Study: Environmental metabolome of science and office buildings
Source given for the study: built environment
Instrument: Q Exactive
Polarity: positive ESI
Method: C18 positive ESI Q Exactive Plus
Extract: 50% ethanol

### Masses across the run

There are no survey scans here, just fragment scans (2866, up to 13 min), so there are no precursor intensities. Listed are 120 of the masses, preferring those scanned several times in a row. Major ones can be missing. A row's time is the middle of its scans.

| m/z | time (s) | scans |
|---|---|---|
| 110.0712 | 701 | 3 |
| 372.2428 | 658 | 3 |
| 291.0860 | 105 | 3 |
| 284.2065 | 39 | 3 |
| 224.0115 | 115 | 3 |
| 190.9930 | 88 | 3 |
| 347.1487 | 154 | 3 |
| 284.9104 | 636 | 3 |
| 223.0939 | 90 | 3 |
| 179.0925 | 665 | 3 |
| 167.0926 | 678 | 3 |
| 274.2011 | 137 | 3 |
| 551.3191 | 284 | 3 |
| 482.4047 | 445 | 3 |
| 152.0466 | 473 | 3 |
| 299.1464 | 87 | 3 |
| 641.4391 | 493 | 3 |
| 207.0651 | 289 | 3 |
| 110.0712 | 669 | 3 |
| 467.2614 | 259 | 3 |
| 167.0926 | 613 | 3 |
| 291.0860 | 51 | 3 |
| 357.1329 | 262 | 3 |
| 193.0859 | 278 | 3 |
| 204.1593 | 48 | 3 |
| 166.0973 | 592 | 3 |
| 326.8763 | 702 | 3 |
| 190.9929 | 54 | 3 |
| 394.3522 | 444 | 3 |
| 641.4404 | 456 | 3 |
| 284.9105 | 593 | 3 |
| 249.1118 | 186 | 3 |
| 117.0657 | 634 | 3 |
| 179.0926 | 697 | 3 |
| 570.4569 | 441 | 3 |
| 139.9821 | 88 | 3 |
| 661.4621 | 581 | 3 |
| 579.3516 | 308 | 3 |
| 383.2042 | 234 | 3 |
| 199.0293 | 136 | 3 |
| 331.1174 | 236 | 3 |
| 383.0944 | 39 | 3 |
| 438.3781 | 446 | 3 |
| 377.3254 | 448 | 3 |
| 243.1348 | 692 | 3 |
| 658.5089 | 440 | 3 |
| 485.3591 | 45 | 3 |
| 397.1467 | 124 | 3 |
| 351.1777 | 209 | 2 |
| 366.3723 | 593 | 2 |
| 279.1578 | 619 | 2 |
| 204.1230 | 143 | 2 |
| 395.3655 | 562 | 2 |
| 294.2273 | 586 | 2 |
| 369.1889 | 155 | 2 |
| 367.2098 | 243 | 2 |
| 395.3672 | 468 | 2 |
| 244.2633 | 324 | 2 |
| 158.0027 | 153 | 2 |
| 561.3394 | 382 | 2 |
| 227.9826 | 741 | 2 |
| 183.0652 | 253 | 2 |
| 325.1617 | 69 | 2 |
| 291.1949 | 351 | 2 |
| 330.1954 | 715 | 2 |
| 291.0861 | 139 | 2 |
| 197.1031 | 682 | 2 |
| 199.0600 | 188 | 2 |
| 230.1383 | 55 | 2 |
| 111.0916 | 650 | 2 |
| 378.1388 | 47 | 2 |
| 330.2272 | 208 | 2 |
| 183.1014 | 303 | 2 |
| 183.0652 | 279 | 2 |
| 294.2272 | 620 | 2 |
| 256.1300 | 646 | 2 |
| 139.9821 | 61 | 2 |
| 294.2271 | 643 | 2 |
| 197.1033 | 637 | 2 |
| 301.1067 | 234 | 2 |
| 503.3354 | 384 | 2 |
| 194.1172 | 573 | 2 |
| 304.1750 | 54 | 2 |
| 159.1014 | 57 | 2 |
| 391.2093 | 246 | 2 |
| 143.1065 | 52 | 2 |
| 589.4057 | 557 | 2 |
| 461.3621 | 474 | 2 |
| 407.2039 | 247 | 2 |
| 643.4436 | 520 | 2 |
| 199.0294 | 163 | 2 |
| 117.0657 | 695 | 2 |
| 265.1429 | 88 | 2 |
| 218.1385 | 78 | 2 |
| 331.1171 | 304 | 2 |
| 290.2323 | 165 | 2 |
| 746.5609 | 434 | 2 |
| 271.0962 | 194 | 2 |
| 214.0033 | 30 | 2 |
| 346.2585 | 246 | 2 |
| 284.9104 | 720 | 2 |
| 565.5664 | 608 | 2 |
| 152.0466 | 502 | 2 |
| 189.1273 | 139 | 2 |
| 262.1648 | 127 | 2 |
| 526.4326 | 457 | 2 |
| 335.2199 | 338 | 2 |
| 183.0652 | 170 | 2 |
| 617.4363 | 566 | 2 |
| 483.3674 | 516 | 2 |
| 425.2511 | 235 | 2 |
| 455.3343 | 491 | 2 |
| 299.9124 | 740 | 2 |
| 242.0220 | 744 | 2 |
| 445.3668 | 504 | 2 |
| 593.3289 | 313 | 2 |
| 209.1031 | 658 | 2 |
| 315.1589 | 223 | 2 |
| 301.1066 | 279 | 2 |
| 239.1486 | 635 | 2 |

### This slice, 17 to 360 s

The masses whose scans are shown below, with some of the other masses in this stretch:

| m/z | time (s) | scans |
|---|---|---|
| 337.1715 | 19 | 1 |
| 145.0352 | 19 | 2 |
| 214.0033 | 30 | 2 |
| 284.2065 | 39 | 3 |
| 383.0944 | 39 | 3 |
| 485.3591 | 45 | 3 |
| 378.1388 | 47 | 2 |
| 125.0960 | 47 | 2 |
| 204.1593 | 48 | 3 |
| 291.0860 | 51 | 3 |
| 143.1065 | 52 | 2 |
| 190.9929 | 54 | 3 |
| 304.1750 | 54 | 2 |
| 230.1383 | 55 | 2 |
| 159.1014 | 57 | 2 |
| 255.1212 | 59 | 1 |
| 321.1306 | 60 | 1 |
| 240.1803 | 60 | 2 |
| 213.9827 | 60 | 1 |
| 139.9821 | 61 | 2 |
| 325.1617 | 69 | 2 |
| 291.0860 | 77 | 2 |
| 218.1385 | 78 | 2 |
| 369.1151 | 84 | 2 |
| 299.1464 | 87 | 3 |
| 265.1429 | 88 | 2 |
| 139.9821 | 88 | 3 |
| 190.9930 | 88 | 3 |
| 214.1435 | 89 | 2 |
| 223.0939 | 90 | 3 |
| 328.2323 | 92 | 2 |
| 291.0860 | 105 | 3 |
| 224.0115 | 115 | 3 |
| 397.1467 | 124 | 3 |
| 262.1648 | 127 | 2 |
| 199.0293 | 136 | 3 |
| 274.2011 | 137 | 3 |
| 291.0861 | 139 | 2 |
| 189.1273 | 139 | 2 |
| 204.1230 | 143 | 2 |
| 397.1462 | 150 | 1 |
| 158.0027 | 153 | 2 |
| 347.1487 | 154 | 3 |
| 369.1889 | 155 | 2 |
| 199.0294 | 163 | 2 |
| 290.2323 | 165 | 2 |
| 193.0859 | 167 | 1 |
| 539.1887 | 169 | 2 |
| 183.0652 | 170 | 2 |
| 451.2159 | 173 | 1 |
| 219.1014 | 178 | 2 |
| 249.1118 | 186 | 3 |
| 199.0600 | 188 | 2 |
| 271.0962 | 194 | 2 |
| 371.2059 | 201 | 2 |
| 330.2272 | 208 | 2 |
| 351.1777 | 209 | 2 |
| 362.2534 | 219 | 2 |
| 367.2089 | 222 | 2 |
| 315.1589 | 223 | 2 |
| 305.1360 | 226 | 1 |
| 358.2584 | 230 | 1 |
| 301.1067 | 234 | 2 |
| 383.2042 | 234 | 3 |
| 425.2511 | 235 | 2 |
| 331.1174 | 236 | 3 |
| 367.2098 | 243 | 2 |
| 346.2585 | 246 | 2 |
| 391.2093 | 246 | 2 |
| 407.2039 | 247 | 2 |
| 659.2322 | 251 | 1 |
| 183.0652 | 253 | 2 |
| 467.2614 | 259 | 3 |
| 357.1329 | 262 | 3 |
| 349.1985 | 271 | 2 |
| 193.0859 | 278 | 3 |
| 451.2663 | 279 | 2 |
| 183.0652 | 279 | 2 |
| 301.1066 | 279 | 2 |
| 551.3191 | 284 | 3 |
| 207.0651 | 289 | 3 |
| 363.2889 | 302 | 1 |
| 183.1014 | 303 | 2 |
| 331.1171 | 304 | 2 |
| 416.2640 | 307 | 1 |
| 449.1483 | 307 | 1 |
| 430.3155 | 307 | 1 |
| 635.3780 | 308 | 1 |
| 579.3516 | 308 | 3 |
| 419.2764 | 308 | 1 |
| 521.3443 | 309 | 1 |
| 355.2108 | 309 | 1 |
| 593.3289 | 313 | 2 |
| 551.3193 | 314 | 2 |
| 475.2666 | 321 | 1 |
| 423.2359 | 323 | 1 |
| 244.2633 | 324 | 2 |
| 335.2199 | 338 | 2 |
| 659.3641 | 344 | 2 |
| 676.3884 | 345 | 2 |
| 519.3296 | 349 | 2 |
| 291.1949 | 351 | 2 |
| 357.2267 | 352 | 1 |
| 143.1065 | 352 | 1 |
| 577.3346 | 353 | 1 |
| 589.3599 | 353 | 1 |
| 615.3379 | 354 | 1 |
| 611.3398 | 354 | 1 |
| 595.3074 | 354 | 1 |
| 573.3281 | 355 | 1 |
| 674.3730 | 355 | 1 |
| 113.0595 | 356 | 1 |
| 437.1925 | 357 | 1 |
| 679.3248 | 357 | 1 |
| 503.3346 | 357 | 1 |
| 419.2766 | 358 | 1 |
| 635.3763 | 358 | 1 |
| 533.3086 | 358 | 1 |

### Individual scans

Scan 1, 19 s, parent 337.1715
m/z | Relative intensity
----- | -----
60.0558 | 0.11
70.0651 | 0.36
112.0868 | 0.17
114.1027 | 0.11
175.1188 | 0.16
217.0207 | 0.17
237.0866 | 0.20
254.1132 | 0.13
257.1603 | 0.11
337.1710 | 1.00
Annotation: Ion C12H25N4O7+, likely [M+H]+ of C12H24N4O7; structure open.
Fragment ions: m/z 337.1710 C12H25N4O7+ (precursor); m/z 257.1603 C11H21N4O3+ (loss of CH4O4); m/z 254.1132 C11H16N3O4+; m/z 237.0866 C11H13N2O4+; m/z 175.1188 C6H15N4O2+; m/z 114.1027 C5H12N3+; m/z 112.0868 C5H10N3+; m/z 70.0651 C4H8N+

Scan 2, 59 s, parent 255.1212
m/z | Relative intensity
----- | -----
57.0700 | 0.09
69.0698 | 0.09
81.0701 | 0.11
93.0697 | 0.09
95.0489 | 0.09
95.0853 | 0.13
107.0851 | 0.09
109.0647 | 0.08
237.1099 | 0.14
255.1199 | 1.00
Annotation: Ion C11H20NaO5+, likely [M+Na]+ of C11H20O5; structure open. This scan alone may not settle the call.
Fragment ions: m/z 255.1199 C11H20NaO5+ (precursor); m/z 237.1099 C11H18NaO4+ (loss of H2O); m/z 109.0647 C7H9O+; m/z 107.0851 C8H11+; m/z 95.0853 C7H11+; m/z 95.0489 C6H7O+; m/z 93.0697 C7H9+; m/z 81.0701 C6H9+; m/z 69.0698 C5H9+; m/z 57.0700 C4H9+

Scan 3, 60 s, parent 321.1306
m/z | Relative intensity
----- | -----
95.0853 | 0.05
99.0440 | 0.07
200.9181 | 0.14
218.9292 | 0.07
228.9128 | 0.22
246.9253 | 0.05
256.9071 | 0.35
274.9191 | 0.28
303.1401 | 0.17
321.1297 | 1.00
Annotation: Best ion formula, uncertain: C15H22NaO6+. This scan alone may not settle the call. Much of the strong signal is not assigned to this ion.

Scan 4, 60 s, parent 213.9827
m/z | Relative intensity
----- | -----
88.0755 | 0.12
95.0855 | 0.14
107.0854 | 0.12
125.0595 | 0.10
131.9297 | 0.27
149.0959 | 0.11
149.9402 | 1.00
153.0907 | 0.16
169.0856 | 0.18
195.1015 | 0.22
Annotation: No confident match or formula.

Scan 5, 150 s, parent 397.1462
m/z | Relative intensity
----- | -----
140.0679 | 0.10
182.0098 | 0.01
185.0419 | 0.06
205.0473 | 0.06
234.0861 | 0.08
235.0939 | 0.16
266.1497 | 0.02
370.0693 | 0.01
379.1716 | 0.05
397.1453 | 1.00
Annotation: Ion C17H26NaO9+, likely [M+Na]+ of C17H26O9; structure open.
Fragment ions: m/z 397.1453 C17H26NaO9+ (precursor); m/z 235.0939 C11H16NaO4+; m/z 234.0861 C11H15NaO4+•; m/z 205.0473 C9H10NaO4+; m/z 185.0419 C6H10NaO5+

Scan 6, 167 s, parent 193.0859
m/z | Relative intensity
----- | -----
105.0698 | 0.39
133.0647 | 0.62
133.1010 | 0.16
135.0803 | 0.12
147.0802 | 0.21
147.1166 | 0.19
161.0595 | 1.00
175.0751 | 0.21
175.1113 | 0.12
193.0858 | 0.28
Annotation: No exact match. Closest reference: Vanylglycol, COc1cc(C(O)CO)ccc1O ([M+H-H2O]+ 167.0703), shifted by +26.0157 (+C2H2). Ion formula C11H13O3+. The scaffold is a hypothesis.
Fragment ions: m/z 193.0858 C11H13O3+ (precursor); m/z 175.0751 C11H11O2+ (loss of H2O); m/z 161.0595 C10H9O2+ (loss of CH4O); m/z 147.0802 C10H11O+ (loss of CH2O2); m/z 135.0803 C9H11O+ (loss of C2H2O2); m/z 133.0647 C9H9O+ (loss of C2H4O2); m/z 105.0698 C8H9+ (loss of C3H4O3)

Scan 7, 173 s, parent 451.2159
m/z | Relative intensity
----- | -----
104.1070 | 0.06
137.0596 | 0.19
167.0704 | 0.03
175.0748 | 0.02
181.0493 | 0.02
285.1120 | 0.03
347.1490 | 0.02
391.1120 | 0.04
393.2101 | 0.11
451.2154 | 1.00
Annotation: Ion C18H36NaO11+, likely [M+Na]+ of C18H36O11; structure open.
Fragment ions: m/z 451.2154 C18H36NaO11+ (precursor); m/z 181.0493 C9H9O4+; m/z 175.0748 C11H11O2+; m/z 167.0704 C9H11O3+; m/z 137.0596 C8H9O2+

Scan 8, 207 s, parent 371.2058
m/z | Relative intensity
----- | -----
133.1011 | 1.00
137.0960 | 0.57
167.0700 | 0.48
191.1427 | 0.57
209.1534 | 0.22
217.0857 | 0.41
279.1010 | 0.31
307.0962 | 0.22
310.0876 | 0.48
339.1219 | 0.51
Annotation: Best ion formula, uncertain: C19H31O7+.
Fragment ions: m/z 209.1534 C13H21O2+; m/z 191.1427 C13H19O+; m/z 167.0700 C9H11O3+; m/z 137.0960 C9H13O+; m/z 133.1011 C10H13+

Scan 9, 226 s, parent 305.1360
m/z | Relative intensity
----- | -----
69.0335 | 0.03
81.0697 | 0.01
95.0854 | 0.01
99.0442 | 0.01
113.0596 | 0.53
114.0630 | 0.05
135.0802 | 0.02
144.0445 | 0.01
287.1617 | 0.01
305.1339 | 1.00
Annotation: Ion C15H22NaO5+, likely [M+Na]+ of C15H22O5; structure open.
Fragment ions: m/z 305.1339 C15H22NaO5+ (precursor); m/z 135.0802 C9H11O+; m/z 113.0596 C6H9O2+; m/z 69.0335 C4H5O+

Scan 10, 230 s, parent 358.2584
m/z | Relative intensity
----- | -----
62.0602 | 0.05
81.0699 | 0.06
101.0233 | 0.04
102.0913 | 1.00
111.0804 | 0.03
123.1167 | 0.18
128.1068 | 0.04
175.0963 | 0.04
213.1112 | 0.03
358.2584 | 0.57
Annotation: Best ion formula, uncertain: C19H36NO5+.
Fragment ions: m/z 358.2584 C19H36NO5+ (precursor); m/z 175.0963 C8H15O4+; m/z 128.1068 C7H14NO+; m/z 123.1167 C9H15+; m/z 102.0913 C5H12NO+; m/z 101.0233 C4H5O3+; m/z 81.0699 C6H9+; m/z 62.0602 C2H8NO+

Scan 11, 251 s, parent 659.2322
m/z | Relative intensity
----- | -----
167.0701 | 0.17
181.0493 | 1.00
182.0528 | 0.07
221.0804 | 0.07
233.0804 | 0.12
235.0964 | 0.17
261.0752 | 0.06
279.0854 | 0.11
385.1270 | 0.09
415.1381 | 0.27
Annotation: The ion is C33H39O14+. Likely class: Furanoid lignans.
Fragment ions: m/z 415.1381 C22H23O8+; m/z 385.1270 C21H21O7+; m/z 279.0854 C14H15O6+; m/z 261.0752 C14H13O5+; m/z 235.0964 C13H15O4+; m/z 233.0804 C13H13O4+; m/z 221.0804 C12H13O4+; m/z 181.0493 C9H9O4+; m/z 167.0701 C9H11O3+

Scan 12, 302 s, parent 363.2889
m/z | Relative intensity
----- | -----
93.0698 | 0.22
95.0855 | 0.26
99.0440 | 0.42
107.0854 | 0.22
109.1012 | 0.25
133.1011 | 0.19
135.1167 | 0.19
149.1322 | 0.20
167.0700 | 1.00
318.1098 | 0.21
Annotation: Best ion formula, uncertain: C23H39O3+.
Fragment ions: m/z 167.0700 C9H11O3+; m/z 149.1322 C11H17+; m/z 135.1167 C10H15+; m/z 133.1011 C10H13+; m/z 109.1012 C8H13+; m/z 107.0854 C8H11+; m/z 99.0440 C5H7O2+; m/z 95.0855 C7H11+; m/z 93.0698 C7H9+

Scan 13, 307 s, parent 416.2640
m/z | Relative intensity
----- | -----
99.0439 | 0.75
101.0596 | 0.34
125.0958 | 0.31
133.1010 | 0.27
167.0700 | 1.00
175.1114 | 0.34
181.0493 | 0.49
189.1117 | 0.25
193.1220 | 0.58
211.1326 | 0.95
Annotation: Ion C21H38NO7+, likely [M+NH4]+ of C21H34O7; structure open.
Fragment ions: m/z 211.1326 C12H19O3+; m/z 193.1220 C12H17O2+; m/z 189.1117 C9H17O4+; m/z 181.0493 C9H9O4+; m/z 175.1114 C12H15O+; m/z 167.0700 C9H11O3+; m/z 133.1010 C10H13+; m/z 101.0596 C5H9O2+; m/z 99.0439 C5H7O2+

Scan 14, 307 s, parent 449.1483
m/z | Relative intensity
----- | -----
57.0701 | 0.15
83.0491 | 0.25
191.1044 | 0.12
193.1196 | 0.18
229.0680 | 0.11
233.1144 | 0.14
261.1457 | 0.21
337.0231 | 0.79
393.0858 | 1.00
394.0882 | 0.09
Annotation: Best ion formula, uncertain: C23H22ClN6O2+.
Fragment ions: m/z 393.0858 C19H14ClN6O2+ (loss of C4H8); m/z 261.1457 C12H17N6O+; m/z 233.1144 C10H13N6O+; m/z 193.1196 C8H13N6+; m/z 191.1044 C8H11N6+; m/z 83.0491 C5H7O+; m/z 57.0701 C4H9+

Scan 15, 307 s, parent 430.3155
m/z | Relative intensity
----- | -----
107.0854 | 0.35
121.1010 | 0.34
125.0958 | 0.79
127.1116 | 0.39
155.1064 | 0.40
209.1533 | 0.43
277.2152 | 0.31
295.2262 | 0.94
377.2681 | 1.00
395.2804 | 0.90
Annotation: Ion C23H44NO6+, likely [M+NH4]+ of C23H40O6; structure open.
Fragment ions: m/z 377.2681 C23H37O4+ (loss of 2 H2O + NH3); m/z 295.2262 C18H31O3+; m/z 209.1533 C13H21O2+; m/z 155.1064 C9H15O2+; m/z 127.1116 C8H15O+; m/z 107.0854 C8H11+

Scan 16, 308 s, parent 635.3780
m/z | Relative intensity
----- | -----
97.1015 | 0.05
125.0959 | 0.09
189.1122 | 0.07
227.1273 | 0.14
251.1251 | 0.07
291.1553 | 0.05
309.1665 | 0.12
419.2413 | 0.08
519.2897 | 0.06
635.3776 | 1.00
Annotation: [M+H]+ of C35H54O10; a weak lead is C=C(C)C1CCC(C)=CC1c1c(OC(=O)COCCOCCOC)cc(CCCCC)cc1OC(=O)COCCOCCOC or something close to it. This scan alone may not settle the call.
Fragment ions: m/z 635.3776 C35H55O10+ (precursor); m/z 419.2413 C24H35O6+; m/z 227.1273 C12H19O4+; m/z 189.1122 C9H17O4+; m/z 97.1015 C7H13+
Possible structures for C35H54O10 [M+H]+ (probability): C=C(C)C1CCC(C)=CC1c1c(OC(=O)COCCOCCOC)cc(CCCCC)cc1OC(=O)COCCOCCOC 31%; something else 69%

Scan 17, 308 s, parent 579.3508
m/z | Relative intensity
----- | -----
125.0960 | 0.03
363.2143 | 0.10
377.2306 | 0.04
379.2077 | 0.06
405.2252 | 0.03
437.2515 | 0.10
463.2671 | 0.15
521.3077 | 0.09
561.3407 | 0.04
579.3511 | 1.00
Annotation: Losses from the precursor: H2O to 561.3407.

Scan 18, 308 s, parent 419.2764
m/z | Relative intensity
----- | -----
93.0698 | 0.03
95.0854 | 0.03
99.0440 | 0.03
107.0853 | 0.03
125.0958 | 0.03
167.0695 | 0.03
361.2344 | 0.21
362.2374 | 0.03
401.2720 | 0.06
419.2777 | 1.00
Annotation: Ion C23H40NaO5+, likely [M+Na]+ of C23H40O5; structure open.
Fragment ions: m/z 419.2777 C23H40NaO5+ (precursor); m/z 361.2344 C20H34NaO4+ (loss of C3H6O); m/z 167.0695 C9H11O3+; m/z 107.0853 C8H11+; m/z 99.0440 C5H7O2+; m/z 95.0854 C7H11+; m/z 93.0698 C7H9+
Possible structures for C23H40O5 [M+Na]+ (probability): CC1CCC2C3(C)COC(C)(C)OC3CCC2(C)C12CCC(CO)(CCO)O2 10%; CCC1OC(=O)C(C)C2OC(C)(C)OC(C(C)CC(C)C(O)C=CC1C)C2C 8%; something else 82%

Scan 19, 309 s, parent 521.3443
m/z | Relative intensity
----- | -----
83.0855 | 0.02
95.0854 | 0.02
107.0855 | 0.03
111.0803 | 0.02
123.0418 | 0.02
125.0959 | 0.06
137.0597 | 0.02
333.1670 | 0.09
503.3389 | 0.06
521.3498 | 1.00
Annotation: By mass alone: 137.0597 C8H9O2+, 111.0803 C7H11O+, 107.0855 C8H11+, 95.0854 C7H11+, 83.0855 C6H11+.

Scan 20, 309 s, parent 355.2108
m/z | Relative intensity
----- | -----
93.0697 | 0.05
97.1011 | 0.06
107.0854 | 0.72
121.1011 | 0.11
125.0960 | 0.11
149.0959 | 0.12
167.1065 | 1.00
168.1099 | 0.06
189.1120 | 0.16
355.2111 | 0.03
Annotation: Ion C19H31O6+, likely [M+H]+ of C19H30O6; structure open.
Fragment ions: m/z 355.2111 C19H31O6+ (precursor); m/z 189.1120 C9H17O4+; m/z 167.1065 C10H15O2+; m/z 149.0959 C10H13O+; m/z 107.0854 C8H11+; m/z 97.1011 C7H13+; m/z 93.0697 C7H9+

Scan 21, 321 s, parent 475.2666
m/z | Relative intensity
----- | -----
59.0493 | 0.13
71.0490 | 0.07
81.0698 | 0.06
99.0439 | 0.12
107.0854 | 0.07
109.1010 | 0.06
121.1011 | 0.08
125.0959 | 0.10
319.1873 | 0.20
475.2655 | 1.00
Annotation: Formula candidates: C25H40NaO7+, score 0.19. By mass alone: 109.1010 C8H13+, 107.0854 C8H11+, 99.0439 C5H7O2+, 81.0698 C6H9+, 71.0490 C4H7O+, 59.0493 C3H7O+.

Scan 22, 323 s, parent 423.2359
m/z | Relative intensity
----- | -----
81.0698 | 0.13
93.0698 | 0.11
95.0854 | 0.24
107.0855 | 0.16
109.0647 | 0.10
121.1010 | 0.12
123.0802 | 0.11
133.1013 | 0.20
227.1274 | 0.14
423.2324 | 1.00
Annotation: Best ion formula, uncertain: C21H36NaO7+. This scan alone may not settle the call.
Fragment ions: m/z 423.2324 C21H36NaO7+ (precursor); m/z 227.1274 C12H19O4+; m/z 133.1013 C10H13+; m/z 123.0802 C8H11O+; m/z 109.0647 C7H9O+; m/z 107.0855 C8H11+; m/z 95.0854 C7H11+; m/z 93.0698 C7H9+; m/z 81.0698 C6H9+

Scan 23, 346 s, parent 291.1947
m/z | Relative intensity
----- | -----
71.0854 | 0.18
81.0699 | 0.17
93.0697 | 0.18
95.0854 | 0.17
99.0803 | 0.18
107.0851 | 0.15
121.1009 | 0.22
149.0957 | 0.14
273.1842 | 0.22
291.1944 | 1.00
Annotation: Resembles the [M+H]+ spectrum of FA 18:4 (m/z 277.2162); the precursor differs by +O -H2. Ion C18H27O3+, neutral C18H26O3. The scaffold is a hypothesis.
Fragment ions: m/z 291.1944 C18H27O3+ (precursor); m/z 273.1842 C18H25O2+ (loss of H2O); m/z 149.0957 C10H13O+; m/z 107.0851 C8H11+; m/z 99.0803 C6H11O+; m/z 95.0854 C7H11+; m/z 93.0697 C7H9+; m/z 81.0699 C6H9+; m/z 71.0854 C5H11+

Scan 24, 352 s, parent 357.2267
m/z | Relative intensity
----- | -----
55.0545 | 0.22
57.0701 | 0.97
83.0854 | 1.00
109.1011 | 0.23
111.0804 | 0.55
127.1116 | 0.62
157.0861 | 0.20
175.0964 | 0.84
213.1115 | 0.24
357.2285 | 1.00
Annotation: Best ion formula, uncertain: C19H33O6+.
Fragment ions: m/z 357.2285 C19H33O6+ (precursor); m/z 213.1115 C11H17O4+; m/z 175.0964 C8H15O4+; m/z 157.0861 C8H13O3+; m/z 127.1116 C8H15O+; m/z 111.0804 C7H11O+; m/z 109.1011 C8H13+; m/z 83.0854 C6H11+; m/z 57.0701 C4H9+; m/z 55.0545 C4H7+

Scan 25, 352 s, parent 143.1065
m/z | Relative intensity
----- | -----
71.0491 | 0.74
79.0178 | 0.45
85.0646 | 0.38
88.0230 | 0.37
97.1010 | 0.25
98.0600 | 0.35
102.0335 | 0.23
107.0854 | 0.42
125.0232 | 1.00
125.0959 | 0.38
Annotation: The ion is C8H15O2+.

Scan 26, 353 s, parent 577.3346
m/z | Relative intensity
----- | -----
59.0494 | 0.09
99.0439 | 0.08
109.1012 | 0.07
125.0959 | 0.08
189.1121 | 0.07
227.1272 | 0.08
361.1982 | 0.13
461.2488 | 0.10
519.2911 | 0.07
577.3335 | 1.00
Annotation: Ion C30H50NaO9+, likely [M+Na]+ of C30H50O9; structure open.
Fragment ions: m/z 577.3335 C30H50NaO9+ (precursor); m/z 519.2911 C27H44NaO8+ (loss of C3H6O); m/z 461.2488 C24H38NaO7+; m/z 361.1982 C19H30NaO5+; m/z 227.1272 C12H19O4+; m/z 189.1121 C9H17O4+; m/z 109.1012 C8H13+; m/z 99.0439 C5H7O2+; m/z 59.0494 C3H7O+

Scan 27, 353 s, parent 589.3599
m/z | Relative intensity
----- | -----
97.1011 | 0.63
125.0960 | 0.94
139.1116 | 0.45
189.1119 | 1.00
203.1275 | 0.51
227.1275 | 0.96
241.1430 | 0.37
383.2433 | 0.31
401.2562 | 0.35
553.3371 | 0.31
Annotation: Best ion formula, uncertain: C30H53O11+.
Fragment ions: m/z 553.3371 C30H49O9+ (loss of 2 H2O); m/z 383.2433 C21H35O6+; m/z 241.1430 C13H21O4+; m/z 227.1275 C12H19O4+; m/z 203.1275 C10H19O4+; m/z 189.1119 C9H17O4+; m/z 139.1116 C9H15O+; m/z 97.1011 C7H13+

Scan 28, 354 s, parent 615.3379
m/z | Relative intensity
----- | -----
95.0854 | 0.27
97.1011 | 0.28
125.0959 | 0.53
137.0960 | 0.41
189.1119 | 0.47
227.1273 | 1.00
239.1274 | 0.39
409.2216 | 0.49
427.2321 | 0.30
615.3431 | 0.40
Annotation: Ion C31H51O12+, likely [M+H]+ of C31H50O12; structure open. This scan alone may not settle the call.
Fragment ions: m/z 615.3431 C31H51O12+ (precursor); m/z 427.2321 C22H35O8+; m/z 409.2216 C22H33O7+; m/z 239.1274 C13H19O4+; m/z 227.1273 C12H19O4+; m/z 189.1119 C9H17O4+; m/z 137.0960 C9H13O+; m/z 97.1011 C7H13+; m/z 95.0854 C7H11+

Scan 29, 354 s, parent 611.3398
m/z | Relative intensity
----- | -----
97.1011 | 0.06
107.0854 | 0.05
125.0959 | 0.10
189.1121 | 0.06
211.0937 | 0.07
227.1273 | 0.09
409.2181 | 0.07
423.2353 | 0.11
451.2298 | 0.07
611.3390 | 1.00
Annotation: By mass alone: 107.0854 C8H11+, 97.1011 C7H13+.

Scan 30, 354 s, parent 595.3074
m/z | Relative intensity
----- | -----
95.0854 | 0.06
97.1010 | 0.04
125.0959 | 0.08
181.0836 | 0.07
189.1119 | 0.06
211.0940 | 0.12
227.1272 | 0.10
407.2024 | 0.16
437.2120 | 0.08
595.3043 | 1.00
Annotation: Formula candidates: C29H48NaO11+, score 0.14. By mass alone: 97.1010 C7H13+, 95.0854 C7H11+.

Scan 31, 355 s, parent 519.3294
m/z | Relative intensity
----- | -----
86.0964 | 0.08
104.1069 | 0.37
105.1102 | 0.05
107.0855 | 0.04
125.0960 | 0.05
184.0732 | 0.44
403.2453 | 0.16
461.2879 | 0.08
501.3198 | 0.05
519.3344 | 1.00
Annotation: Losses from the precursor: H2O to 501.3198. By mass alone: 107.0855 C8H11+, 104.1069 C5H14NO+, 86.0964 C5H12N+.

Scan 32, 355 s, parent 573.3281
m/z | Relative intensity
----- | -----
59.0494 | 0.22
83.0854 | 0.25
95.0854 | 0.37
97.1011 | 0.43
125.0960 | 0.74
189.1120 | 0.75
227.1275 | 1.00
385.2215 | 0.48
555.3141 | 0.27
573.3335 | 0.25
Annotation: Best ion formula, uncertain: C29H49O11+. Another ion of the same compound would help confirm this.
Fragment ions: m/z 555.3141 C29H47O10+ (loss of H2O); m/z 385.2215 C20H33O7+; m/z 227.1275 C12H19O4+; m/z 189.1120 C9H17O4+; m/z 97.1011 C7H13+; m/z 95.0854 C7H11+; m/z 83.0854 C6H11+; m/z 59.0494 C3H7O+

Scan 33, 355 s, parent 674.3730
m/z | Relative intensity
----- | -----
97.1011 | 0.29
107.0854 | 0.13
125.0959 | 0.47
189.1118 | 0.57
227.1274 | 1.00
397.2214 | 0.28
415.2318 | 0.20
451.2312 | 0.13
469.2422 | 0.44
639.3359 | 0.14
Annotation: Best ion formula, uncertain: C33H56NO13+. Another ion of the same compound would help confirm this.
Fragment ions: m/z 639.3359 C33H51O12+ (loss of H2O + NH3); m/z 469.2422 C24H37O9+; m/z 451.2312 C24H35O8+; m/z 415.2318 C21H35O8+; m/z 397.2214 C21H33O7+; m/z 227.1274 C12H19O4+; m/z 189.1118 C9H17O4+; m/z 107.0854 C8H11+; m/z 97.1011 C7H13+

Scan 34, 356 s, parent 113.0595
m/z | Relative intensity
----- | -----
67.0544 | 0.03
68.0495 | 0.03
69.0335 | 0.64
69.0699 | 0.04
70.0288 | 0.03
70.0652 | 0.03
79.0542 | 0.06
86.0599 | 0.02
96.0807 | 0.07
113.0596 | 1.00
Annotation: Tentatively (Hydroxyethyl)methacrylate, C=C(C)C(=O)OCCO (C6H10O3, [M+H-H2O]+).
Fragment ions: m/z 113.0596 C6H9O2+ (precursor); m/z 69.0699 C5H9+ (loss of CO2); m/z 69.0335 C4H5O+ (loss of C2H4O); m/z 67.0544 C5H7+ (loss of CH2O2)
Possible structures for C6H10O3 [M+H-H2O]+ (probability): (Hydroxyethyl)methacrylate, C=C(C)C(=O)OCCO 67%; something else 33%

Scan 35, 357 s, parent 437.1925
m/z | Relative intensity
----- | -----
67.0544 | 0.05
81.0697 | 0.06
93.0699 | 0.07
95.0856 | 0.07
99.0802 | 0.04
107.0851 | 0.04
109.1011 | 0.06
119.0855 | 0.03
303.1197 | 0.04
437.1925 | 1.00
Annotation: Ion C21H34KO7+, likely [M+K]+ of C21H34O7; structure open.
Fragment ions: m/z 437.1925 C21H34KO7+ (precursor); m/z 303.1197 C12H24KO6+; m/z 119.0855 C9H11+; m/z 109.1011 C8H13+; m/z 107.0851 C8H11+; m/z 99.0802 C6H11O+; m/z 95.0856 C7H11+; m/z 93.0699 C7H9+; m/z 81.0697 C6H9+; m/z 67.0544 C5H7+

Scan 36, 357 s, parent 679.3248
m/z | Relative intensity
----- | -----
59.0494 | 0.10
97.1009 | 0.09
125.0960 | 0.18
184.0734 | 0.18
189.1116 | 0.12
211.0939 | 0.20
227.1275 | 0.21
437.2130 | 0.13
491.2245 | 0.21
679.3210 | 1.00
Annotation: By mass alone: 97.1009 C7H13+, 59.0494 C3H7O+.

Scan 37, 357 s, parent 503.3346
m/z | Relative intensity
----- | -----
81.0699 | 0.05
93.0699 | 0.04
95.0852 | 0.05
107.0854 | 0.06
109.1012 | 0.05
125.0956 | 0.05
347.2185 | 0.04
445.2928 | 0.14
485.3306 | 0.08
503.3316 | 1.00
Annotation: By mass alone: 109.1012 C8H13+, 107.0854 C8H11+, 95.0852 C7H11+, 93.0699 C7H9+, 81.0699 C6H9+.

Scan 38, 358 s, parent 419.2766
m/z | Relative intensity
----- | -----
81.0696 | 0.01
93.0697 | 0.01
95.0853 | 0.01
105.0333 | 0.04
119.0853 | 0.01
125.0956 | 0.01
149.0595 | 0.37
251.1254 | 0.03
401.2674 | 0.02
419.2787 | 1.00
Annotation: Formula candidates: C23H40NaO5+, score 0.32.

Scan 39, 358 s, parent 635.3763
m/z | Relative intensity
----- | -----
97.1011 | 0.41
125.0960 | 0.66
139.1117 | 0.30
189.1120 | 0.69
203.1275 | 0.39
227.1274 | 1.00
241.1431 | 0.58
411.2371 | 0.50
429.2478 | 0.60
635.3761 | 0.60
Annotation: By mass alone: 139.1117 C9H15O+, 97.1011 C7H13+.

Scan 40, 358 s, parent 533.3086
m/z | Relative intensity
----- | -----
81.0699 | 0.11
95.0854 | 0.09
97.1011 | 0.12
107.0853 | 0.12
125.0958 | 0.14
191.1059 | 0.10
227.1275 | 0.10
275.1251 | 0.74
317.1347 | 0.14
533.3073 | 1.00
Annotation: Ion C28H46NaO8+, likely [M+Na]+ of C28H46O8; structure open. This scan alone may not settle the call.
Fragment ions: m/z 533.3073 C28H46NaO8+ (precursor); m/z 317.1347 C16H22NaO5+; m/z 275.1251 C14H20NaO4+; m/z 227.1275 C12H19O4+; m/z 191.1059 C12H15O2+; m/z 107.0853 C8H11+; m/z 97.1011 C7H13+; m/z 95.0854 C7H11+; m/z 81.0699 C6H9+

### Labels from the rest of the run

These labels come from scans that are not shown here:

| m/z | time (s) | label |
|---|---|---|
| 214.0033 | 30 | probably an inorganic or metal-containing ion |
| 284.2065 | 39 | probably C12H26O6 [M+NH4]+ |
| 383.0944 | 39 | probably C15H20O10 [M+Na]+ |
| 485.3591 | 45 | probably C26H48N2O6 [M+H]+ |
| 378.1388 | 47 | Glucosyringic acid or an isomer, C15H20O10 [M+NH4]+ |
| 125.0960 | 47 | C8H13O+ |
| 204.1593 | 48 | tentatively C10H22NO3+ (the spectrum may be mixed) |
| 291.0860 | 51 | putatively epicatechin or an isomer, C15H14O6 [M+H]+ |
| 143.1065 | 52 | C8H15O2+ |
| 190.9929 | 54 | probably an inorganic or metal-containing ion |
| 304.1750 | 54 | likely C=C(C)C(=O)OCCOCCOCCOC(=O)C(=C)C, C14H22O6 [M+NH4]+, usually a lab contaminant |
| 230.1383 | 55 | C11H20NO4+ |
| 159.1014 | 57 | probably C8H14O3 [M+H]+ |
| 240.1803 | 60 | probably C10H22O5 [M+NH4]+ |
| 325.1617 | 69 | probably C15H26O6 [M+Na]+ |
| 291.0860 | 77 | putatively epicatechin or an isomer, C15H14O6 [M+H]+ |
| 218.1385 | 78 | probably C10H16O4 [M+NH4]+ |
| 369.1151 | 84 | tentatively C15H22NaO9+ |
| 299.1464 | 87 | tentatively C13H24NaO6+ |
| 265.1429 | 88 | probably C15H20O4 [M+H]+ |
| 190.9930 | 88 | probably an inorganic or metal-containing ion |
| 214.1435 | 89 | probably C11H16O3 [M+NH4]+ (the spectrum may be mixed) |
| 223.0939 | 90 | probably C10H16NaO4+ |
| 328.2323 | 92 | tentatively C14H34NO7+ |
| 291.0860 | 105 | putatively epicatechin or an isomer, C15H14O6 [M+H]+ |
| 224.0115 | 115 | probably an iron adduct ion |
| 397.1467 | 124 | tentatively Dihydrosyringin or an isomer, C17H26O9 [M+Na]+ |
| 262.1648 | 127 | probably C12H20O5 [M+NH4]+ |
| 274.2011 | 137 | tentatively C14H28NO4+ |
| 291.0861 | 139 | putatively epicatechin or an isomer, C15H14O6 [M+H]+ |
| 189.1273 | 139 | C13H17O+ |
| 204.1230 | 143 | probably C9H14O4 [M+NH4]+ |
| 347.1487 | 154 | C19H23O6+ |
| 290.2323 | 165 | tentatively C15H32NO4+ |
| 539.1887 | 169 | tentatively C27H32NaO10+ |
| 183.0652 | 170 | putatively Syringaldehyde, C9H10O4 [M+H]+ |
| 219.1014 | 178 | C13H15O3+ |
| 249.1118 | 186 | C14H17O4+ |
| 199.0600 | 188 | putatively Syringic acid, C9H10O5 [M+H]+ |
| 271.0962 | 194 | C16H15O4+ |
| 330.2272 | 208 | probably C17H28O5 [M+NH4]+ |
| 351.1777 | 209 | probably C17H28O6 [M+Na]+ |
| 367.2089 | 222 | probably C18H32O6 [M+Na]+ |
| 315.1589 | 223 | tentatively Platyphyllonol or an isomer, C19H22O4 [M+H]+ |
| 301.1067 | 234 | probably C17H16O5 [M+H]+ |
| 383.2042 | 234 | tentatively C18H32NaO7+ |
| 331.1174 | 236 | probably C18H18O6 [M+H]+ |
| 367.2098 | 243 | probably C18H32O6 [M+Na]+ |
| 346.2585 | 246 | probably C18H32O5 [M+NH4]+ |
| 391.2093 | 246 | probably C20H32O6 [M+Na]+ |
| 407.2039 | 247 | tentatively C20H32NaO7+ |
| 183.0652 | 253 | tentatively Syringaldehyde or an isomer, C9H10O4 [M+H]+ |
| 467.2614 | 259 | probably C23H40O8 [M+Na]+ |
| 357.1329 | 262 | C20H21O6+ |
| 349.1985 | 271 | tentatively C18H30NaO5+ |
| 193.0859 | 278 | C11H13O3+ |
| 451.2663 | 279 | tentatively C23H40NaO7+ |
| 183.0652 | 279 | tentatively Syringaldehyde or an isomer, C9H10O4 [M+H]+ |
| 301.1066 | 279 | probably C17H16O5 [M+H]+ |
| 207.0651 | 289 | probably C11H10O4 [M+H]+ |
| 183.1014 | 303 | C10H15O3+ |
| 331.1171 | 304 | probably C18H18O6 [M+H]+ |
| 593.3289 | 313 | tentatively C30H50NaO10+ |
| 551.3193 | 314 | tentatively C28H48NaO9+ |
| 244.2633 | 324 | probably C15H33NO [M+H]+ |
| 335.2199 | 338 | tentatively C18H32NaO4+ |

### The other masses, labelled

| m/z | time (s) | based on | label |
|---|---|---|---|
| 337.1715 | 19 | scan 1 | probably C12H24N4O7 [M+H]+ |
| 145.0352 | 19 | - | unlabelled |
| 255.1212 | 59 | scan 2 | probably C11H20O5 [M+Na]+ |
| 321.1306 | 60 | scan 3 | tentatively C15H22NaO6+ (the spectrum may be mixed) |
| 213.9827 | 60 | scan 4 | unlabelled |
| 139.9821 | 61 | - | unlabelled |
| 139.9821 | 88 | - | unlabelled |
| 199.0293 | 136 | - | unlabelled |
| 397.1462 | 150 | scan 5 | probably C17H26O9 [M+Na]+ |
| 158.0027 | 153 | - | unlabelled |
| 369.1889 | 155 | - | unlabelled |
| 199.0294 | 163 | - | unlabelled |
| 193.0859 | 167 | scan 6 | C11H13O3+ |
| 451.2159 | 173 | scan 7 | probably C18H36O11 [M+Na]+ |
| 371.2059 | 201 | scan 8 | tentatively C19H31O7+ |
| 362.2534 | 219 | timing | probably [M+NH4]+ of the molecule that gives 367.2089 (C18H32O6) |
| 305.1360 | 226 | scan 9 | probably C15H22O5 [M+Na]+ |
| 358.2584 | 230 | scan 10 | tentatively C19H36NO5+ |
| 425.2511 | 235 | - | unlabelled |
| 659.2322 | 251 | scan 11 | C33H39O14+ |
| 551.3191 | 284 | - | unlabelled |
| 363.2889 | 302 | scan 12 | tentatively C23H39O3+ |
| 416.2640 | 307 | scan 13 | probably C21H34O7 [M+NH4]+ |
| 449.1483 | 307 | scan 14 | tentatively C23H22ClN6O2+ |
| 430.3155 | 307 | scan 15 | probably C23H40O6 [M+NH4]+ |
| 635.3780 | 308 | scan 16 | tentatively C=C(C)C1CCC(C)=CC1c1c(OC(=O)COCCOCCOC)cc(CCCCC)cc1OC(=O)COCCOCCOC or an isomer, C35H54O10 [M+H]+ |
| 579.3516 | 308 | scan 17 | unlabelled |
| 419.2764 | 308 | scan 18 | probably C23H40O5 [M+Na]+ |
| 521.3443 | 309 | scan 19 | unlabelled |
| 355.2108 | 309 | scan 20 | probably C19H30O6 [M+H]+ |
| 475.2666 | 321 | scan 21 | unlabelled |
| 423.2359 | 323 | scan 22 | tentatively C21H36NaO7+ |
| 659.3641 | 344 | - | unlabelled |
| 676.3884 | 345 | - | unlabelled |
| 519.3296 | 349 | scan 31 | unlabelled |
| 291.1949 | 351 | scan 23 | probably C18H26O3 [M+H]+ |
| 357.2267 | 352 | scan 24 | tentatively C19H33O6+ |
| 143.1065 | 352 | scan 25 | probably C8H15O2+ |
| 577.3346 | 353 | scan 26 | probably C30H50O9 [M+Na]+ |
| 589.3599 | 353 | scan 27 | tentatively C30H53O11+ |
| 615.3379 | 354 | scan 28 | probably C31H50O12 [M+H]+ |
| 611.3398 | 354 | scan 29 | unlabelled |
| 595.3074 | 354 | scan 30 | unlabelled |
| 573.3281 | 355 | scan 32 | tentatively C29H49O11+ |
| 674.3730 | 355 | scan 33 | tentatively C33H56NO13+ |
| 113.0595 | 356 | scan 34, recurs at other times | tentatively (Hydroxyethyl)methacrylate, C6H10O3 [M+H-H2O]+, usually a lab contaminant (perhaps background, or a peak's tail) |
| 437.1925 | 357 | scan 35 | probably C21H34O7 [M+K]+ |
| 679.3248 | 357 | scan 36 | unlabelled |
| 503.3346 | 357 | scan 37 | unlabelled |
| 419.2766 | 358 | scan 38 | unlabelled |
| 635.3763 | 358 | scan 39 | unlabelled |
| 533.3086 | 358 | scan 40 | probably C28H46O8 [M+Na]+ |

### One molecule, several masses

- At 222 s, 2 masses probably come from one molecule, C18H32O6: 367.2089 [M+Na]+ and 362.2534 [M+NH4]+.